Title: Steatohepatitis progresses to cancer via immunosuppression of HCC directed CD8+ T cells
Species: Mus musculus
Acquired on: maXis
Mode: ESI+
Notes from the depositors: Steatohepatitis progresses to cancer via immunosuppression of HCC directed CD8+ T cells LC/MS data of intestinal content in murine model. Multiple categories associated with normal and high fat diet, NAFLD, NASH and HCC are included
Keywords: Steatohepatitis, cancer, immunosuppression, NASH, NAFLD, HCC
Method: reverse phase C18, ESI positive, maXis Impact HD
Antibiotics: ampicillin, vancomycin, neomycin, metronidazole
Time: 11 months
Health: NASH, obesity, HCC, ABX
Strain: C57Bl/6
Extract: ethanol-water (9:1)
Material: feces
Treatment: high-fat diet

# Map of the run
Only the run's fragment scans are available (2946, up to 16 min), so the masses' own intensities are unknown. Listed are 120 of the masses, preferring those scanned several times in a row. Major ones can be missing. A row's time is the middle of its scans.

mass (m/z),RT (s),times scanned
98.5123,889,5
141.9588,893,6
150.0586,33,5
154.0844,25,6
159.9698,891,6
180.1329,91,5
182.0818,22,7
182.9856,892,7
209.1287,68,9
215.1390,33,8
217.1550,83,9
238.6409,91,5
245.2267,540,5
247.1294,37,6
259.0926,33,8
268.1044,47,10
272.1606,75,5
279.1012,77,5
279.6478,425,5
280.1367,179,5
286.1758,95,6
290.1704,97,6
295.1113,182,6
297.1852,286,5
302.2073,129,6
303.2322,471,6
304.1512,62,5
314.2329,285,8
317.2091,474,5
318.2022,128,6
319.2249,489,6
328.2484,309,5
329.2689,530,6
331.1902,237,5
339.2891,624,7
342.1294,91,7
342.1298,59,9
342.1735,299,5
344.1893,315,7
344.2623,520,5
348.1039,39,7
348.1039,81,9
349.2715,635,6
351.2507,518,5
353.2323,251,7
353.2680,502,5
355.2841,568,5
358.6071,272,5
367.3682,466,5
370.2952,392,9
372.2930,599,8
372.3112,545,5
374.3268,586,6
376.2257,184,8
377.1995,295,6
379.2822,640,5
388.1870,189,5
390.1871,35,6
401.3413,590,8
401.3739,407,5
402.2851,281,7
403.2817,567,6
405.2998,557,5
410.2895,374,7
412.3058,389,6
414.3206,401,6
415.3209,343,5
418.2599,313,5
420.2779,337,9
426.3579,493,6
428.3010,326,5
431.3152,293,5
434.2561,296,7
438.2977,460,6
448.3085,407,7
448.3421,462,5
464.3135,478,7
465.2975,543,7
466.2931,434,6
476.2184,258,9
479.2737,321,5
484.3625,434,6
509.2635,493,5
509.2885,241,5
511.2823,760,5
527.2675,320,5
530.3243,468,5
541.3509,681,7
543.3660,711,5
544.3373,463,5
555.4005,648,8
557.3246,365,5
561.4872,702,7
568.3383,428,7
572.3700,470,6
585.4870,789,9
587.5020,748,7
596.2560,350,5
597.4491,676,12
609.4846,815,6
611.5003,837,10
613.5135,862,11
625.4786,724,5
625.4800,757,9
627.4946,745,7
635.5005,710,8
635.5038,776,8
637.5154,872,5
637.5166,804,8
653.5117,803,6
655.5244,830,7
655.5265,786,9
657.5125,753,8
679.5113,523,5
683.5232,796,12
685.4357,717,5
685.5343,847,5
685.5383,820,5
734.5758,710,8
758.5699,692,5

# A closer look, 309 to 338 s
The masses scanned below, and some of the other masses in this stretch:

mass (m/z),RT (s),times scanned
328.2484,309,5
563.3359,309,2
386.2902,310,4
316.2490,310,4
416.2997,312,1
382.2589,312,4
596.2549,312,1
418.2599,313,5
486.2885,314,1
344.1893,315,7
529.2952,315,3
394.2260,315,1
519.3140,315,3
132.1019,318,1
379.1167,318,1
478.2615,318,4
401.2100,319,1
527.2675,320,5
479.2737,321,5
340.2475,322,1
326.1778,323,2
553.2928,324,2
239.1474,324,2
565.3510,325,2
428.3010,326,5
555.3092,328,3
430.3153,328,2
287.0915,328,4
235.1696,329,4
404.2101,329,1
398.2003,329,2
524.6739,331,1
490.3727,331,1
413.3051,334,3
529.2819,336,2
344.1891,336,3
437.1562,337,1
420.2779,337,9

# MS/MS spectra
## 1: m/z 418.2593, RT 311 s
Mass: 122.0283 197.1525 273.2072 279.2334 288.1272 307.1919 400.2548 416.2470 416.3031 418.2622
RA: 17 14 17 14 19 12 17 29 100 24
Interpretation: Ion formula probably C21H40NO5S+. This scan alone may not settle the call.

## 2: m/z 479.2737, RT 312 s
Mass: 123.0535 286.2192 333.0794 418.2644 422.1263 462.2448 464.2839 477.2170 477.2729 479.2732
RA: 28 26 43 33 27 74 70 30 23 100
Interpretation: Ion formula probably C25H39N2O7+. This scan alone may not settle the call.

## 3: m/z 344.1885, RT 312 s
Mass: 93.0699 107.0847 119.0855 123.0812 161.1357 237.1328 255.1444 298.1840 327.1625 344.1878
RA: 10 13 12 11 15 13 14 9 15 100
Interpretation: Ion formula probably C17H30NO4S+.

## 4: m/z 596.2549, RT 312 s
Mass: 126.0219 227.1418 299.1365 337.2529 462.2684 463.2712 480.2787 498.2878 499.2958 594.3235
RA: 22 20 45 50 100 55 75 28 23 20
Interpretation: [M+H]+ of C26H45NO10S2; a weak lead is 3-Sulfocholyltaurine, CC(CCC(=O)NCCS(=O)(=O)O)C1CCC2C3C(O)CC4CC(OS(=O)(=O)O)CCC4(C)C3CC(O)C12C or something close to it. Class: Steroids and steroid derivatives.
Ranked candidates for C26H45NO10S2 [M+H]+: 3-Sulfocholyltaurine, CC(CCC(=O)NCCS(=O)(=O)O)C1CCC2C3C(O)CC4CC(OS(=O)(=O)O)CCC4(C)C3CC(O)C12C (31%); CC(CCC(=O)NCCS(=O)(=O)O)C1CCC2C3C(OS(=O)(=O)O)CC4CC(O)CCC4(C)C3CC(O)C12C (7%); CC(CCC(=O)NCCS(=O)(=O)O)C1CCC2C3C(OS(=O)(=O)O)C(O)C4CC(O)CCC4(C)C3CCC12C (3%); none of these (59%)
Assigned peaks: 499.2958 = C26H45NO6S+•; 498.2878 = C26H44NO6S+ loss of H2O4S; 463.2712 = C23H43O7S+; 337.2529 = C24H33O+; 227.1418 = C16H19O+; 126.0219 = C2H8NO3S+

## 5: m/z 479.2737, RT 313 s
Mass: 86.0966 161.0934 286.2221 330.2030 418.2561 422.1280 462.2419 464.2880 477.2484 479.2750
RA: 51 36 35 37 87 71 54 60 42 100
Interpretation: Small ions: 86.0966 C5H12N+. Commonly read as 86.0966 (leucine or isoleucine immonium), though other structures fit.

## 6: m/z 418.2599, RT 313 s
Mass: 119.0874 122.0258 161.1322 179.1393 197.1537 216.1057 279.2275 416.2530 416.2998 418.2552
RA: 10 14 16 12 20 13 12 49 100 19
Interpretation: Ion formula probably C21H40NO5S+. This scan alone may not settle the call. Some main peaks are unassigned, so the spectrum may be mixed.

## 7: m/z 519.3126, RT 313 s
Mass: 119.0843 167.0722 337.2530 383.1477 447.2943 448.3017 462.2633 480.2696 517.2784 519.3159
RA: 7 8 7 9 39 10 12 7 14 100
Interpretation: Not annotated.

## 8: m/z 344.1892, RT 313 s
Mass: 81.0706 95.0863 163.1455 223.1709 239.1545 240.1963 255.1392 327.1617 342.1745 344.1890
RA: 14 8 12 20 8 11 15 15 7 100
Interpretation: Ion formula probably C17H30NO4S+. This scan alone may not settle the call.

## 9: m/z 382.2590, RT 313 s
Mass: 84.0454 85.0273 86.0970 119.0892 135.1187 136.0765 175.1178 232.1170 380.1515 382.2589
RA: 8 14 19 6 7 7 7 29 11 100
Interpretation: Ion formula probably C21H36NO5+.

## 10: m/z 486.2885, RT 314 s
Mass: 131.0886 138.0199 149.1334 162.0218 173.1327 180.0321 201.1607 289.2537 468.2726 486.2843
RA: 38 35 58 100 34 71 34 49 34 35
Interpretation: Ion formula probably C25H44NO6S+.

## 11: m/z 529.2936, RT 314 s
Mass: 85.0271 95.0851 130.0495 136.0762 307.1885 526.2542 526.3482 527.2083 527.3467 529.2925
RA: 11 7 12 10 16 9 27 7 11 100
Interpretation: Small ions: 136.0762 C8H10NO+, 130.0495 C5H8NO3+, 95.0851 C7H11+. Commonly read as 136.0762 (tyrosine immonium), though other structures fit.

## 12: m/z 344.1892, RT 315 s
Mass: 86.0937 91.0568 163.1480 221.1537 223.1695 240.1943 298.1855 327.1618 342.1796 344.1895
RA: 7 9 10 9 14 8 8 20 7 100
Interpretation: Ion formula probably C17H30NO4S+. This scan alone may not settle the call.

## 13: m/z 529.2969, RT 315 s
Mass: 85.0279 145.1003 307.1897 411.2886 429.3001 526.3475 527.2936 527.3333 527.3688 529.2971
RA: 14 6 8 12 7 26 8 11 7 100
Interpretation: Small ions: 145.1003 C11H13+, 85.0279 C4H5O2+.

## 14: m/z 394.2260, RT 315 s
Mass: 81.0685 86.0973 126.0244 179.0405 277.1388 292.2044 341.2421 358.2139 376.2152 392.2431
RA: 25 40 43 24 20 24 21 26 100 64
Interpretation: Neutral losses: H2O to 376.2152. Small ions: 86.0973 C5H12N+. Commonly read as 86.0973 (leucine or isoleucine immonium), though other structures fit.

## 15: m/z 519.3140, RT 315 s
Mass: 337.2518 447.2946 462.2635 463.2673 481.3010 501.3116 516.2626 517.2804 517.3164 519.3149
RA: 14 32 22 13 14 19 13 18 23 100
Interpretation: Not annotated.

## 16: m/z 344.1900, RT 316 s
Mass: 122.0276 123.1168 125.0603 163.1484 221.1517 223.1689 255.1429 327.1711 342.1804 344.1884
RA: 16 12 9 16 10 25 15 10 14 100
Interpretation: Ion formula probably C17H30NO4S+. This scan alone may not settle the call.

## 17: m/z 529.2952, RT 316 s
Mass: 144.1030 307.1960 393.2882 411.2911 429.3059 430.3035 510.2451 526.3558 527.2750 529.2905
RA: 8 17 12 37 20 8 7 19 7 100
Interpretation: Unknown.

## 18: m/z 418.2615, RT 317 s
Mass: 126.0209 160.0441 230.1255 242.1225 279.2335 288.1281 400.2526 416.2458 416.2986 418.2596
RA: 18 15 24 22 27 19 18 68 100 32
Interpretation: Ion formula probably C21H40NO5S+. This scan alone may not settle the call.

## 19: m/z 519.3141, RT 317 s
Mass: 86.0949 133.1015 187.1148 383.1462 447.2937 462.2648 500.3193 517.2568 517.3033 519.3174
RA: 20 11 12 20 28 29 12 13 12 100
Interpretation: Small ions: 133.1015 C10H13+.

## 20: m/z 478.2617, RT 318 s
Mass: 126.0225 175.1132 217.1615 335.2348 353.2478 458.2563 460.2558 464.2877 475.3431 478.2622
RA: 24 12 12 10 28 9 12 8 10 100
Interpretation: Ion formula probably C26H40NO5S+. Class: Steroids and steroid derivatives.
Assigned peaks: 478.2622 = C26H40NO5S+ (precursor); 353.2478 = C24H33O2+; 217.1615 = C12H25OS+; 126.0225 = C2H8NO3S+

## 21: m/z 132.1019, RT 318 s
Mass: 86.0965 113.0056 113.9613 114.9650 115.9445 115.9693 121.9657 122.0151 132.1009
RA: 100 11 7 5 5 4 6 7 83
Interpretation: Likely formula C6H13NO2 ([M+H]+, ion C6H14NO2+). Class: Carboxylic acids and derivatives. This scan alone may not settle the call.
Assigned peaks: 132.1009 = C6H14NO2+ (precursor); 86.0965 = C5H12N+ loss of CH2O2

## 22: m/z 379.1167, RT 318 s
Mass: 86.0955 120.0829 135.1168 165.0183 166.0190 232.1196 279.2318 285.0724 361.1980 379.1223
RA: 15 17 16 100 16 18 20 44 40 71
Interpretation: Small ions: 135.1168 C10H15+, 86.0955 C5H12N+. Commonly read as 86.0955 (leucine or isoleucine immonium), though other structures fit.

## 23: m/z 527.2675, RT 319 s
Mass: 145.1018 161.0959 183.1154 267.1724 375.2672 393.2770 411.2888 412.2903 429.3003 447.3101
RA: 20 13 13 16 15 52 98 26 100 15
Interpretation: Ion formula probably C27H43O8S+.

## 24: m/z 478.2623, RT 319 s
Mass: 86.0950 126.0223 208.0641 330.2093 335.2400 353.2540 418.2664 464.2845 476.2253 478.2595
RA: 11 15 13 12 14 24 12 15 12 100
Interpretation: Ion formula probably C26H40NO5S+.

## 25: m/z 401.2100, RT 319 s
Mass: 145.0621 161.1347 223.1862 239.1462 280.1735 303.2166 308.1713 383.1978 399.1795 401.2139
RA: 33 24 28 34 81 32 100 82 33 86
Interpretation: Formula candidates: C19H33N2O5S+, score 0.18.

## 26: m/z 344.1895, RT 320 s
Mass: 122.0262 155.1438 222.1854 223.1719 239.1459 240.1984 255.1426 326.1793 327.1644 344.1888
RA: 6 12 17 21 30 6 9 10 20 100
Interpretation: Likely formula C17H29NO4S ([M+H]+, ion C17H30NO4S+).
Assigned peaks: 344.1888 = C17H30NO4S+ (precursor); 326.1793 = C17H28NO3S+ loss of H2O; 255.1426 = C14H23O2S+ loss of C3H7NO2; 239.1459 = C14H23OS+; 222.1854 = C14H24NO+; 155.1438 = C10H19O+; 122.0262 = C3H8NO2S+

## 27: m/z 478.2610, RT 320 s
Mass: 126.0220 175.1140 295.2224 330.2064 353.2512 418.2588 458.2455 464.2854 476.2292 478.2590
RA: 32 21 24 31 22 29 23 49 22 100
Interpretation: Ion formula probably C26H40NO5S+. This scan alone may not settle the call.

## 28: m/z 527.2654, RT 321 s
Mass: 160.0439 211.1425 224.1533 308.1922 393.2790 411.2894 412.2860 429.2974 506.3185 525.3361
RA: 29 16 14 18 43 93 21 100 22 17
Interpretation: The ion is C27H43O8S+. This scan alone may not settle the call.

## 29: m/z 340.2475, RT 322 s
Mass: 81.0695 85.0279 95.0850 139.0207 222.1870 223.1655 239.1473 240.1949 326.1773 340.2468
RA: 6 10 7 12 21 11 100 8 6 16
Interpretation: Ion formula probably C19H34NO4+. Some main peaks are unassigned, so the spectrum may be mixed.

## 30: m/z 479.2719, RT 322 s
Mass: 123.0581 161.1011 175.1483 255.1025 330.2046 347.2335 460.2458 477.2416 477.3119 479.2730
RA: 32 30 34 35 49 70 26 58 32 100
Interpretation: Ion formula probably C25H39N2O7+. This scan alone may not settle the call.

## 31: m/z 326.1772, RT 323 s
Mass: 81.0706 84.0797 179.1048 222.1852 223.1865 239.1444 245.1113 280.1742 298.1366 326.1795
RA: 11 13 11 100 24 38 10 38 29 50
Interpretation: Ion formula probably C17H28NO3S+. Another ion of the same compound would help confirm this.

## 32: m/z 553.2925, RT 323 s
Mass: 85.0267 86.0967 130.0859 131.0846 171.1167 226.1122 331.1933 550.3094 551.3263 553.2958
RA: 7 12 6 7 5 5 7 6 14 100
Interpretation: Small ions: 171.1167 C13H15+, 131.0846 C10H11+, 86.0967 C5H12N+. Commonly read as 86.0967 (leucine or isoleucine immonium), though other structures fit.

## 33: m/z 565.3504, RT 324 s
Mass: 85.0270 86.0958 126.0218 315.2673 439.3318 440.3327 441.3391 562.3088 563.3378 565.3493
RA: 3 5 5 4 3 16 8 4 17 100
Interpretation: Likely formula C27H52N2O8S ([M+H]+, ion C27H53N2O8S+). This scan alone may not settle the call.
Ranked candidates for C27H52N2O8S [M+H]+: C[N+](C)(C)CC(CC(=O)[O-])OC(=O)CCCCCCCCCCCCCCCCC(=O)NCCS(=O)(=O)O (in silico) (18%); none of these (82%)
Assigned peaks: 565.3493 = C27H53N2O8S+ (precursor); 441.3391 = C26H49O3S+; 126.0218 = C2H8NO3S+; 86.0958 = C5H12N+

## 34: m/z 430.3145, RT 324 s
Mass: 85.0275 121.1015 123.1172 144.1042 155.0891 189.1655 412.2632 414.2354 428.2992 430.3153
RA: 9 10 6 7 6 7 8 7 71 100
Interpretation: Ion formula probably C23H44NO6+. This scan alone may not settle the call.

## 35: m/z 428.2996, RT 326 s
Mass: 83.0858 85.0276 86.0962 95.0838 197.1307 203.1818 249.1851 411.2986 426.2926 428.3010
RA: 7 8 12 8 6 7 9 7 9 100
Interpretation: Ion formula probably C23H42NO6+. This scan alone may not settle the call.

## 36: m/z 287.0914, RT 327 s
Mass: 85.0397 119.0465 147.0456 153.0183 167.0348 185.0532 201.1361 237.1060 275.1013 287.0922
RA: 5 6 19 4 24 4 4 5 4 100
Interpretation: [M+H]+ of C16H14O5; a weak lead is Sakuranetin, COc1cc(O)c2c(c1)OC(c1ccc(O)cc1)CC2=O or something close to it.

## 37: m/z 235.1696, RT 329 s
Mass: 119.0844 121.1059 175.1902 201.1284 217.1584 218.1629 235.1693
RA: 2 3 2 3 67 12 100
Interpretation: The ion is C15H23O2+. This scan alone may not settle the call.
Assigned peaks: 235.1693 = C15H23O2+ (precursor); 217.1584 = C15H21O+ loss of H2O; 201.1284 = C14H17O+

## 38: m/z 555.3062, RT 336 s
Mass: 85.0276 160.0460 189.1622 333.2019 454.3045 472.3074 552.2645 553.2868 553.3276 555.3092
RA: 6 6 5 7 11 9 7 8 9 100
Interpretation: Small ions: 85.0276 C4H5O2+.

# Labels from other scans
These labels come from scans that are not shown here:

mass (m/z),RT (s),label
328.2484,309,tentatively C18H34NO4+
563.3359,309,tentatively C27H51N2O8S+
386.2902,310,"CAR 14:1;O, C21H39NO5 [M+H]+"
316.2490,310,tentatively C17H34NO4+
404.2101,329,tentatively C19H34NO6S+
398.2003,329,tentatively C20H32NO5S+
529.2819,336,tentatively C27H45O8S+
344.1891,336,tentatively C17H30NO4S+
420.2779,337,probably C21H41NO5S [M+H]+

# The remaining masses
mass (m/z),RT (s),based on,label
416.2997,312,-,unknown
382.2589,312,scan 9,tentatively C21H36NO5+
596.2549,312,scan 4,"tentatively 3-Sulfocholyltaurine or an isomer, C26H45NO10S2 [M+H]+"
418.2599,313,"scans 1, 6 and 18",tentatively C21H40NO5S+
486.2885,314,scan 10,tentatively C25H44NO6S+
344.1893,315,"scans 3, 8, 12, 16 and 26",probably C17H29NO4S [M+H]+
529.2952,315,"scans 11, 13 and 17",unknown
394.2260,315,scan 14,unknown
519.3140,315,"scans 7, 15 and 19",unknown
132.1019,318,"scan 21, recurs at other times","probably C6H13NO2 [M+H]+ (perhaps background, or a peak's tail)"
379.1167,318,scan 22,unknown
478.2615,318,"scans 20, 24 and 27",tentatively C26H40NO5S+
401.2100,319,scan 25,unknown
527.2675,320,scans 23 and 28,tentatively C27H43O8S+
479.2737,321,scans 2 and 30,tentatively C25H39N2O7+
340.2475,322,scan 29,tentatively C19H34NO4+ (the spectrum may be mixed)
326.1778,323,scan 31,tentatively C17H28NO3S+
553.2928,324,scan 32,unknown
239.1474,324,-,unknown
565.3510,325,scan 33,probably C27H52N2O8S [M+H]+
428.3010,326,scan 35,tentatively C23H42NO6+
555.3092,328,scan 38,unknown
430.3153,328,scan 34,tentatively C23H44NO6+
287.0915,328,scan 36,"tentatively Sakuranetin or an isomer, C16H14O5 [M+H]+"
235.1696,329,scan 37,probably C15H23O2+
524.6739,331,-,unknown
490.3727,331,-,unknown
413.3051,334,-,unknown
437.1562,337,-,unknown